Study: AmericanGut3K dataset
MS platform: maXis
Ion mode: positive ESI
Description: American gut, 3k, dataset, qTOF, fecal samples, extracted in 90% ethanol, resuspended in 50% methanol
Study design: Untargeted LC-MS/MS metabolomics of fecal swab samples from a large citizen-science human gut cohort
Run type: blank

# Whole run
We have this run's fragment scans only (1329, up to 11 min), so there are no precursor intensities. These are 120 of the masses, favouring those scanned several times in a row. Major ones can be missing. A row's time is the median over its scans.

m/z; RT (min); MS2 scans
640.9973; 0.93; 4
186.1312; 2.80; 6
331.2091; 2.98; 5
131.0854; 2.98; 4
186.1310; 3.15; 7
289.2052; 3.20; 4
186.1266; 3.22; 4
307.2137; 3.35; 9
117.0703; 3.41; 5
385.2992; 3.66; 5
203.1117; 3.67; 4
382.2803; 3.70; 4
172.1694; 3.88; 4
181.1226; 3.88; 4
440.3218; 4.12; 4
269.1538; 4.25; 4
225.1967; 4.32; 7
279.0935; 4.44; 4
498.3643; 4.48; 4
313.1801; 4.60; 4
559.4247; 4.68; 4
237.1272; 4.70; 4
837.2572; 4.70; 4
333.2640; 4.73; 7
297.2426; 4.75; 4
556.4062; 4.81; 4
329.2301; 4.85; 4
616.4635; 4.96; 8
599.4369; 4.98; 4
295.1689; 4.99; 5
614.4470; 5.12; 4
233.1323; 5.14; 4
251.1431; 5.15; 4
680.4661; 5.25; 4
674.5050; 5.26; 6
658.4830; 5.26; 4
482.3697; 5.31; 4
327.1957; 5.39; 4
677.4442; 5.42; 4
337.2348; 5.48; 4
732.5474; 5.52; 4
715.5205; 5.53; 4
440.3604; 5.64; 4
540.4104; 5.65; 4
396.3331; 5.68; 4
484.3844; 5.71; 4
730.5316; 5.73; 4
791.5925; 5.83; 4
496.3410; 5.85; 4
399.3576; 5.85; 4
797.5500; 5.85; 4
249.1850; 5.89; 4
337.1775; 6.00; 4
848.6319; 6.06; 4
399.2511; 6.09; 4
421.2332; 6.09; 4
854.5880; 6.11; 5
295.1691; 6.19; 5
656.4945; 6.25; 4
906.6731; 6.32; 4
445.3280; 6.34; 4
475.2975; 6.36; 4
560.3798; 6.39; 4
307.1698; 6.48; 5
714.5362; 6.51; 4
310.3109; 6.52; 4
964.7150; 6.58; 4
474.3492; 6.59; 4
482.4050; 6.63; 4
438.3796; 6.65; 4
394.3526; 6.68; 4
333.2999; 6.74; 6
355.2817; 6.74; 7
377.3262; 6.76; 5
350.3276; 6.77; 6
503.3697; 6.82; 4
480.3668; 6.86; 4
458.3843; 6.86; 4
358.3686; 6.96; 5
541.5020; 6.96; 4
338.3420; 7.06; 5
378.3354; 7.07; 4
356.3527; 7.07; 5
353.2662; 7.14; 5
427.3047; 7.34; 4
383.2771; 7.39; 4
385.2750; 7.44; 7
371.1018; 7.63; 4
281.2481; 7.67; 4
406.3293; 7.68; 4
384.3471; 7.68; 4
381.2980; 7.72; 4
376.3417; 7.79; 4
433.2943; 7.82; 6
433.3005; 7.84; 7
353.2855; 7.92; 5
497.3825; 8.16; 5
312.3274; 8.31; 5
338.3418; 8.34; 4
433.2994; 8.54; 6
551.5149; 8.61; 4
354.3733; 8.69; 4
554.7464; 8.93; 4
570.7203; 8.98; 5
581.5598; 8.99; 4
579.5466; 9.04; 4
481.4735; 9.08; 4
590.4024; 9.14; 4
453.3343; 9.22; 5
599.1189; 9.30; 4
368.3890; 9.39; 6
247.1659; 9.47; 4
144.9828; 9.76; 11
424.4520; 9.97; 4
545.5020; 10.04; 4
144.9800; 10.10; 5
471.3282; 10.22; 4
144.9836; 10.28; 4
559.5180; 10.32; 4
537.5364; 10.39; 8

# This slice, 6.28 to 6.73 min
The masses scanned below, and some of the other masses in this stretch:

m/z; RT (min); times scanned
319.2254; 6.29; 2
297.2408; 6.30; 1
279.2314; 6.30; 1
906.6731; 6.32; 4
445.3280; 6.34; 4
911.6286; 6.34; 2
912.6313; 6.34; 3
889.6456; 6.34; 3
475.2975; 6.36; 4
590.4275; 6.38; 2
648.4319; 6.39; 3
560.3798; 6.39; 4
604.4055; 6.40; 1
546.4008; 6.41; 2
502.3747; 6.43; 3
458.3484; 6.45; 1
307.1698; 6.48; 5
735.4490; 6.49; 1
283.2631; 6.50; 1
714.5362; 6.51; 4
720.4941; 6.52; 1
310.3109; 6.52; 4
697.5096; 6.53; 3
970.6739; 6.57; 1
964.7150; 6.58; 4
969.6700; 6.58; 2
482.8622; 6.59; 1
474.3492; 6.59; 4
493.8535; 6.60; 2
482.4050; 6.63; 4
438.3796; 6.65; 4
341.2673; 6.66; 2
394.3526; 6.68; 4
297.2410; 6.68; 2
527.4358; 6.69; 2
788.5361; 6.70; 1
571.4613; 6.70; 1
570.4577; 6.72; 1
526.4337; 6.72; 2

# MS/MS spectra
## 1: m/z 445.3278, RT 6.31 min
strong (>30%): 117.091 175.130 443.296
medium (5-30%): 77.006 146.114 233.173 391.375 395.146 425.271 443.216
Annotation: Best ion formula, uncertain: C23H45N2O6+. This scan alone may not settle the call. Some main peaks are unassigned, so the spectrum may be mixed.

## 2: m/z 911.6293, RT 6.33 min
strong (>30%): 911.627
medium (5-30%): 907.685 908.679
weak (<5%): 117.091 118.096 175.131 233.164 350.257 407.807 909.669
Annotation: Best ion formula, uncertain: C45H92NaO16+. This ion alone may not settle the call.

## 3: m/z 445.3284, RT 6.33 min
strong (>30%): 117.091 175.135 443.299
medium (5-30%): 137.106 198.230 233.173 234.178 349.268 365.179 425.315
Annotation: No confident match or formula.

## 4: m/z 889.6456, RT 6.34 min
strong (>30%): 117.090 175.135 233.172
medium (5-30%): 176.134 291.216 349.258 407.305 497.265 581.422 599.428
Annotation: [M+H]+ of C45H92O16, probably CC(O)COC(C)COC(C)COC(C)COC(C)COC(C)COC(C)COC(C)COC(C)COC(C)COC(C)COC(C)COC(C)COC(C)COC(C)CO. Estimated probability 0.71. Likely class: Organooxygen compounds.
Peak assignments: 117.090 C6H13O2+ | 291.216 C15H31O5+ | 349.258 C18H37O6+ | 581.422 C30H61O10+
Chance of each structure for C45H92O16 [M+H]+: 0.71 CC(O)COC(C)COC(C)COC(C)COC(C)COC(C)COC(C)COC(C)COC(C)COC(C)COC(C)COC(C)COC(C)COC(C)COC(C)CO | 0.29 something else

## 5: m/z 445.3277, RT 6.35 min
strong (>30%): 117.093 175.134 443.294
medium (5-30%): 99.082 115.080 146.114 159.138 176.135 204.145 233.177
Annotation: Best ion formula, uncertain: C23H45N2O6+. This scan alone may not settle the call. Some main peaks are unassigned, so the spectrum may be mixed.

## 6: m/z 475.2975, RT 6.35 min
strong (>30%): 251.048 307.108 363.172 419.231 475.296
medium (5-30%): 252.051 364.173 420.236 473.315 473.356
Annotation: Ion C28H44O4P+, likely [M+H]+ of C28H43O4P; structure open. Estimated probability 0.86. Likely class: Organic phosphoric acids and derivatives.
Peak assignments: 307.108 C16H20O4P+ | 363.172 C20H28O4P+ | 419.231 C24H36O4P+ (C4H8 lost) | 475.296 C28H44O4P+ (precursor)

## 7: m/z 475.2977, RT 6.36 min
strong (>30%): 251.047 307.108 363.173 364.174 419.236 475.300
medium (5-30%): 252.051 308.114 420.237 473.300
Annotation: Ion C28H44O4P+, likely [M+H]+ of C28H43O4P; structure open. Estimated probability 0.87. Likely class: Organic phosphoric acids and derivatives.
Peak assignments: 251.047 C12H12O4P+ | 307.108 C16H20O4P+ | 363.173 C20H28O4P+ | 419.236 C24H36O4P+ (C4H8 lost) | 475.300 C28H44O4P+ (precursor)

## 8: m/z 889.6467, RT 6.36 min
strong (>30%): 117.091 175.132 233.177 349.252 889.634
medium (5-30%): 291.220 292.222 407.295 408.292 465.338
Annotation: Tentatively CC(O)COC(C)COC(C)COC(C)COC(C)COC(C)COC(C)COC(C)COC(C)COC(C)COC(C)COC(C)COC(C)COC(C)COC(C)CO (C45H92O16, [M+H]+). This scan alone may not settle the call. Estimated probability 0.66.
Peak assignments: 117.091 C6H13O2+ | 175.132 C9H19O3+ | 349.252 C25H33O+ | 407.295 C28H39O2+ | 889.634 C45H93O16+ (precursor)
Chance of each structure for C45H92O16 [M+H]+: 0.66 CC(O)COC(C)COC(C)COC(C)COC(C)COC(C)COC(C)COC(C)COC(C)COC(C)COC(C)COC(C)COC(C)COC(C)COC(C)CO | 0.34 something else

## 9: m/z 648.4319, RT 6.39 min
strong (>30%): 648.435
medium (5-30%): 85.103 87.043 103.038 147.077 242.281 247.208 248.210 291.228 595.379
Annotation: Composition C33H62NO11+; not identified further.

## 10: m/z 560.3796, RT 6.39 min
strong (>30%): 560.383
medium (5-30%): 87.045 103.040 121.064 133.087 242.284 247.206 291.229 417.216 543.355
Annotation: Precursor loses NH3 to 543.355. By mass alone: 133.087 C6H13O3+, 103.040 C4H7O3+, 87.045 C4H7O2+. Often a marker: 133.087 (polyethylene glycol unit); isomers are possible.

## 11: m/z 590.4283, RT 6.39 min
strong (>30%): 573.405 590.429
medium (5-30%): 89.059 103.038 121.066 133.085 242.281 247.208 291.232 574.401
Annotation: Composition C31H60NO9+; not identified further. This scan alone may not settle the call.

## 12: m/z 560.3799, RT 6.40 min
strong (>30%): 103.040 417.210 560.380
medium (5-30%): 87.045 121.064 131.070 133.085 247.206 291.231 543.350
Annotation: Composition C29H54NO9+; not identified further. Estimated probability 0.97.
Peak assignments: 87.045 C4H7O2+ | 121.064 C8H9O+ | 131.070 C6H11O3+ | 133.085 C6H13O3+ | 247.206 C17H27O+ | 291.231 C19H31O2+ | 417.210 C20H33O9+ | 543.350 C29H51O9+ (NH3 lost) | 560.380 C29H54NO9+ (precursor)

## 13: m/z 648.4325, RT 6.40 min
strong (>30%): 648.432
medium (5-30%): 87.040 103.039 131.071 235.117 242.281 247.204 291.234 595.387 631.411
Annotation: Best ion formula, uncertain: C33H62NO11+. Estimated probability 0.68.
Peak assignments: 103.039 C4H7O3+ | 131.071 C6H11O3+ | 235.117 C10H19O6+ | 247.204 C17H27O+ | 648.432 C33H62NO11+ (precursor)

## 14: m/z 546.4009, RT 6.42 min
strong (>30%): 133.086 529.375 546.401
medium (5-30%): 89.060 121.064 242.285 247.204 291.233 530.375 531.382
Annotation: Ion C29H56NO8+, likely [M+NH4]+ of C29H52O8; structure open. Estimated probability 0.84.
Peak assignments: 121.064 C8H9O+ | 242.285 C16H36N+ | 247.204 C17H27O+ | 291.233 C19H31O2+ | 529.375 C29H53O8+ (NH3 lost) | 546.401 C29H56NO8+ (precursor)
Chance of each structure for C29H52O8 [M+NH4]+: 0.21 CCCCCCC(C)(C)c1ccc(OCCOCCOCCOCCOCCOCCOCCO)cc1 | 0.12 CCCCCCCCCc1ccc(OCCOCCOCCOCCOCCOCCOCCO)cc1 | 0.67 something else

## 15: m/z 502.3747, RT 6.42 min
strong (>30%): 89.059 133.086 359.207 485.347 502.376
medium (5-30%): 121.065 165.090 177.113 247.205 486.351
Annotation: Ion C27H52NO7+, likely [M+NH4]+ of C27H48O7; structure open. Estimated probability 0.85. Likely class: Benzene and substituted derivatives.
Peak assignments: 121.065 C8H9O+ | 165.090 C10H13O2+ | 247.205 C17H27O+ | 359.207 C18H31O7+ | 485.347 C27H49O7+ (NH3 lost) | 502.376 C27H52NO7+ (precursor)
Chance of each structure for C27H48O7 [M+NH4]+: 0.13 CCCCCCC(C)(C)c1ccc(OCCOCCOCCOCCOCCOCCO)cc1 | 0.12 CCCCCCCCCc1ccc(OCCOCCOCCOCCOCCOCCO)cc1 | 0.75 something else

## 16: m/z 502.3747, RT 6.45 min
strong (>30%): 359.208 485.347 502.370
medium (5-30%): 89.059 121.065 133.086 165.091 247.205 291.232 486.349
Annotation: Ion C27H52NO7+, likely [M+NH4]+ of C27H48O7; structure open. Estimated probability 0.82.
Peak assignments: 121.065 C8H9O+ | 165.091 C10H13O2+ | 247.205 C17H27O+ | 359.208 C18H31O7+ | 485.347 C27H49O7+ (NH3 lost) | 502.370 C27H52NO7+ (precursor)
Chance of each structure for C27H48O7 [M+NH4]+: 0.50 CCCCCCC(C)(C)c1ccc(OCCOCCOCCOCCOCCOCCO)cc1 | 0.50 something else

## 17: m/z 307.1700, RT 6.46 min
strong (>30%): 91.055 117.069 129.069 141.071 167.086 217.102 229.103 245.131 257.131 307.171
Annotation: Ion C21H23O2+, likely [M+H]+ of C21H22O2; structure open. Estimated probability 0.71.
Peak assignments: 129.069 C10H9+ | 167.086 C13H11+ | 245.131 C19H17+ (C2H6O2 lost) | 257.131 C20H17+ | 307.171 C21H23O2+ (precursor)

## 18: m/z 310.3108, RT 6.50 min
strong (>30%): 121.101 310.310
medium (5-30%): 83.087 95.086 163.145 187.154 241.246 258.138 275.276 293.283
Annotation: A weak lead: FA 20:1 amide, C20H39NO, [M+H]+.

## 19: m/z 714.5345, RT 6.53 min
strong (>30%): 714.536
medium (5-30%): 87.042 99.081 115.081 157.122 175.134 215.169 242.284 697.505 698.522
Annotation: Best ion formula, uncertain: C36H76NO12+. This ion alone may not settle the call. Estimated probability 0.66.
Peak assignments: 157.122 C9H17O2+ | 175.134 C9H19O3+ | 242.284 C16H36N+ | 697.505 C36H73O12+ (NH3 lost) | 714.536 C36H76NO12+ (precursor)

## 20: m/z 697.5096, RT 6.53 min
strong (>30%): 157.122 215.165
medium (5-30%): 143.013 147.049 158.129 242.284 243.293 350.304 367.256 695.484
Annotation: Best ion formula, uncertain: C36H73O12+. This scan alone may not settle the call.

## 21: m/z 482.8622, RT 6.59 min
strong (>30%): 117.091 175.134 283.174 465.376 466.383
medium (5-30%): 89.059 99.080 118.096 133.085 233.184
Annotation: By mass alone: 117.091 C6H13O2+, 89.059 C4H9O2+. Often a marker: 89.059 (polyethylene glycol unit); isomers are possible.

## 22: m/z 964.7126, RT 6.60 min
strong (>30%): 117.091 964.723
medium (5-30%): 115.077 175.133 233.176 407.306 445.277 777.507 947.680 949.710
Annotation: Composition C48H102NO17+; not identified further. Estimated probability 0.92. Likely class: Organooxygen compounds. This scan alone may not settle the call.
Peak assignments: 117.091 C6H13O2+ | 175.133 C9H19O3+ | 233.176 C15H23NO+• | 445.277 C23H41O8+ | 947.680 C48H99O17+ (NH3 lost) | 964.723 C48H102NO17+ (precursor)

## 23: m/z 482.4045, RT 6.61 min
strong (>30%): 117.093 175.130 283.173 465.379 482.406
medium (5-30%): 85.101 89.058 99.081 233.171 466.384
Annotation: Ion C25H56NO7+, likely [M+NH4]+ of C25H52O7; structure open. Estimated probability 0.84. Likely class: Organooxygen compounds. This scan alone may not settle the call.
Peak assignments: 85.101 C6H13+ | 99.081 C6H11O+ | 283.173 C12H27O7+ | 465.379 C25H53O7+ (NH3 lost) | 482.406 C25H56NO7+ (precursor)
Chance of each structure for C25H52O7 [M+NH4]+: 0.27 CCCCCCCCCCCCCOCCOCCOCCOCCOCCOCCO | 0.12 CC(C)CCCCCCCCCCOCCOCCOCCOCCOCCOCCO | 0.61 something else

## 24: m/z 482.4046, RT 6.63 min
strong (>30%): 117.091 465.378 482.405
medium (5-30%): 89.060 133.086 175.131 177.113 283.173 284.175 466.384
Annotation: Ion C25H56NO7+, likely [M+NH4]+ of C25H52O7; structure open. Estimated probability 0.84. Likely class: Organooxygen compounds. This scan alone may not settle the call.
Peak assignments: 117.091 C6H13O2+ | 283.173 C12H27O7+ | 465.378 C25H53O7+ (NH3 lost) | 482.405 C25H56NO7+ (precursor)
Chance of each structure for C25H52O7 [M+NH4]+: 0.27 CCCCCCCCCCCCCOCCOCCOCCOCCOCCOCCO | 0.12 CC(C)CCCCCCCCCCOCCOCCOCCOCCOCCOCCO | 0.61 something else

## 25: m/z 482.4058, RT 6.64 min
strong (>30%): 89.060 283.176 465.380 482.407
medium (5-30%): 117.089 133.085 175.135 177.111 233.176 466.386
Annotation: Composition C25H56NO7+; not identified further. Estimated probability 0.94. Likely class: Organooxygen compounds.
Peak assignments: 175.135 C12H17N+• | 233.176 C15H23NO+• | 283.176 C12H27O7+ | 465.380 C25H53O7+ (NH3 lost) | 482.407 C25H56NO7+ (precursor)

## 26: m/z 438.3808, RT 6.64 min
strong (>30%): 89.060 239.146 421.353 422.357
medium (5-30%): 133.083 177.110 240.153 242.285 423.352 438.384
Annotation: Precursor loses NH3 to 421.353. By mass alone: 89.060 C4H9O2+. Often a marker: 89.060 (polyethylene glycol unit); isomers are possible.

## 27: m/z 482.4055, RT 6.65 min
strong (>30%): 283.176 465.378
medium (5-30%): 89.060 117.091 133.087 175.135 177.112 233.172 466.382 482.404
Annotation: Ion C25H56NO7+, likely [M+NH4]+ of C25H52O7; structure open. Estimated probability 0.87. Likely class: Organooxygen compounds.
Peak assignments: 117.091 C6H13O2+ | 283.176 C12H27O7+ | 465.378 C25H53O7+ (NH3 lost) | 482.404 C25H56NO7+ (precursor)
Chance of each structure for C25H52O7 [M+NH4]+: 0.33 CCCCCCCCCCCCCOCCOCCOCCOCCOCCOCCO | 0.15 CC(C)CCCCCCCCCCOCCOCCOCCOCCOCCOCCO | 0.52 something else

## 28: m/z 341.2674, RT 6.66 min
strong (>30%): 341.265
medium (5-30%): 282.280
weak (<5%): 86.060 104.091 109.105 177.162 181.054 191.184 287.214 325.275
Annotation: By mass alone: 86.060 C4H8NO+.

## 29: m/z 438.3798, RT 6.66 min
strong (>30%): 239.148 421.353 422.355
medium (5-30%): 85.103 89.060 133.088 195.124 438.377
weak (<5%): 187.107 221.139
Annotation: Composition C23H52NO6+; not identified further. Estimated probability 0.99. Likely class: Organooxygen compounds.
Peak assignments: 239.148 C10H23O6+ | 421.353 C23H49O6+ (NH3 lost) | 438.377 C23H52NO6+ (precursor)

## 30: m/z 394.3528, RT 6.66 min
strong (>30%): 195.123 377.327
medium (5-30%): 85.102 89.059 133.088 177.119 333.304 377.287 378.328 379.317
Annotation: Ion C21H48NO5+, likely [M+NH4]+ of C21H44O5; structure open. Estimated probability 0.91. Likely class: Organooxygen compounds.
Peak assignments: 85.102 C6H13+ | 195.123 C8H19O5+ | 377.327 C21H45O5+ (NH3 lost)
Chance of each structure for C21H44O5 [M+NH4]+: 0.24 2-[2-[2-(2-tridecoxyethoxy)ethoxy]ethoxy]ethanol, CCCCCCCCCCCCCOCCOCCOCCOCCO | 0.10 2-[2-[2-[2-(11-methyldodecoxy)ethoxy]ethoxy]ethoxy]ethanol, CC(C)CCCCCCCCCCOCCOCCOCCOCCO | 0.03 CCCCCCCCCC(C)CCOCCOCCOCCOCCO (in silico) | 0.63 something else

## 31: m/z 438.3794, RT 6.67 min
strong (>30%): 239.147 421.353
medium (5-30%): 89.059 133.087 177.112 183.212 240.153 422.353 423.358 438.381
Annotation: Precursor loses NH3 to 421.353. By mass alone: 89.059 C4H9O2+.

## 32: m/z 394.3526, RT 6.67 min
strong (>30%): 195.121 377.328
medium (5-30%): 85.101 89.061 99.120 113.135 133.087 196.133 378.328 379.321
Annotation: Best ion formula, uncertain: C21H48NO5+. This ion alone may not settle the call.

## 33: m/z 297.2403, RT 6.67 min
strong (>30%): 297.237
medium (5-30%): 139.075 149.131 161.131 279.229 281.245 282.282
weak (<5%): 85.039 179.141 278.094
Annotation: Precursor loses H2O to 279.229. By mass alone: 149.131 C11H17+, 85.039 C3H5N2O+.

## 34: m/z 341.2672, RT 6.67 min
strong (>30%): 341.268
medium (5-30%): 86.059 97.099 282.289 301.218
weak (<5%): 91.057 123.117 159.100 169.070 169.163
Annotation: Best ion formula, uncertain: C20H37O4+. This scan alone may not settle the call.

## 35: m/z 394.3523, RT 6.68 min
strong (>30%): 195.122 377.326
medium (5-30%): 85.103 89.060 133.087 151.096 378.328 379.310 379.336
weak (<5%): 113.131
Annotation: Best ion formula, uncertain: C21H48NO5+. This scan alone may not settle the call. Estimated probability 0.83.
Peak assignments: 151.096 C6H15O4+ | 195.122 C8H19O5+ | 377.326 C21H45O5+ (NH3 lost)

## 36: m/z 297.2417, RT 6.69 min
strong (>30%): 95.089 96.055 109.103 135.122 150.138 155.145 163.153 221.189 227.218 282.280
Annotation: By mass alone: 96.055 C4H6N3+.

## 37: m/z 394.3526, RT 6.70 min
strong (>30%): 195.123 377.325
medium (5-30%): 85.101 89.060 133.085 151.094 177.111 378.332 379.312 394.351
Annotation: Ion C21H48NO5+, likely [M+NH4]+ of C21H44O5; structure open. Estimated probability 0.91. Likely class: Organooxygen compounds.
Peak assignments: 85.101 C6H13+ | 195.123 C8H19O5+ | 377.325 C21H45O5+ (NH3 lost) | 394.351 C21H48NO5+ (precursor)
Chance of each structure for C21H44O5 [M+NH4]+: 0.25 2-[2-[2-(2-tridecoxyethoxy)ethoxy]ethoxy]ethanol, CCCCCCCCCCCCCOCCOCCOCCOCCO | 0.03 2-[2-[2-[2-(11-methyldodecoxy)ethoxy]ethoxy]ethoxy]ethanol, CC(C)CCCCCCCCCCOCCOCCOCCOCCO | 0.72 something else

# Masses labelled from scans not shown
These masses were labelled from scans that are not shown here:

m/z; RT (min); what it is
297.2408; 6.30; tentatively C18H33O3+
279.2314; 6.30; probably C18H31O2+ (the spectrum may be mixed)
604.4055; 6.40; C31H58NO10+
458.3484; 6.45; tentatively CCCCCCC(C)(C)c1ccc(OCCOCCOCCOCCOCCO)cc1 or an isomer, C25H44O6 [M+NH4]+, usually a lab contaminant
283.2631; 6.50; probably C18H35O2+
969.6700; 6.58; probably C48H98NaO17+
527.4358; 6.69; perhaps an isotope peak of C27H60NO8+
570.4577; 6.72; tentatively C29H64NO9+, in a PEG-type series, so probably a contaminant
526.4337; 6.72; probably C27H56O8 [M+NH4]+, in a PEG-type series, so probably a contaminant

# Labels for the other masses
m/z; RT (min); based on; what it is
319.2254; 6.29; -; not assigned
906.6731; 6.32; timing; probably [M+NH4]+ of the molecule that gives 889.6456 (C45H92O16), usually a lab contaminant
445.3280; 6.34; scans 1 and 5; tentatively C23H45N2O6+ (the spectrum may be mixed)
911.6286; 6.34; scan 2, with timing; probably [M+Na]+ of the molecule that gives 889.6456 (C45H92O16), usually a lab contaminant
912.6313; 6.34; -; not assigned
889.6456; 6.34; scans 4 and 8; likely CC(O)COC(C)COC(C)COC(C)COC(C)COC(C)COC(C)COC(C)COC(C)COC(C)COC(C)COC(C)COC(C)COC(C)COC(C)CO, C45H92O16 [M+H]+, usually a lab contaminant
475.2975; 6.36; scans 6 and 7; probably C28H43O4P [M+H]+
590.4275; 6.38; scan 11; probably C31H60NO9+
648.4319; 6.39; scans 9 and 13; probably C33H62NO11+
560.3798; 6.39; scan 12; C29H54NO9+
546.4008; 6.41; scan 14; probably C29H52O8 [M+NH4]+
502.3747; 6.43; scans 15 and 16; probably C27H48O7 [M+NH4]+
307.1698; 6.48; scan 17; probably C21H22O2 [M+H]+
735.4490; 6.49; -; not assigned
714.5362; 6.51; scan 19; tentatively C36H76NO12+
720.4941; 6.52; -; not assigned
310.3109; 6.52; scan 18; tentatively FA 20:1 amide, C20H39NO [M+H]+
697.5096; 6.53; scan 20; tentatively C36H73O12+
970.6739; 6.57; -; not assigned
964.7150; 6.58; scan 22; probably C48H102NO17+
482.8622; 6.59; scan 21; not assigned
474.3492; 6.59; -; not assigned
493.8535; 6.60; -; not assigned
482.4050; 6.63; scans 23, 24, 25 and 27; probably C25H52O7 [M+NH4]+, in a PEG-type series, so probably a contaminant
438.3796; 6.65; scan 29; C23H52NO6+, in a PEG-type series, so probably a contaminant
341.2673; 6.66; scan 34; tentatively C20H37O4+
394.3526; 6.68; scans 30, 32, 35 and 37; probably C21H44O5 [M+NH4]+, in a PEG-type series, so probably a contaminant
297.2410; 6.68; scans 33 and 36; not assigned
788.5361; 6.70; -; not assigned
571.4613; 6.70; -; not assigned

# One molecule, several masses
- At 6.34 min, 3 masses probably come from one molecule, likely CC(O)COC(C)COC(C)COC(C)COC(C)COC(C)COC(C)COC(C)COC(C)COC(C)COC(C)COC(C)COC(C)COC(C)COC(C)CO (C45H92O16), usually a lab contaminant: 889.6456 [M+H]+, 911.6286 [M+Na]+ and 906.6731 [M+NH4]+.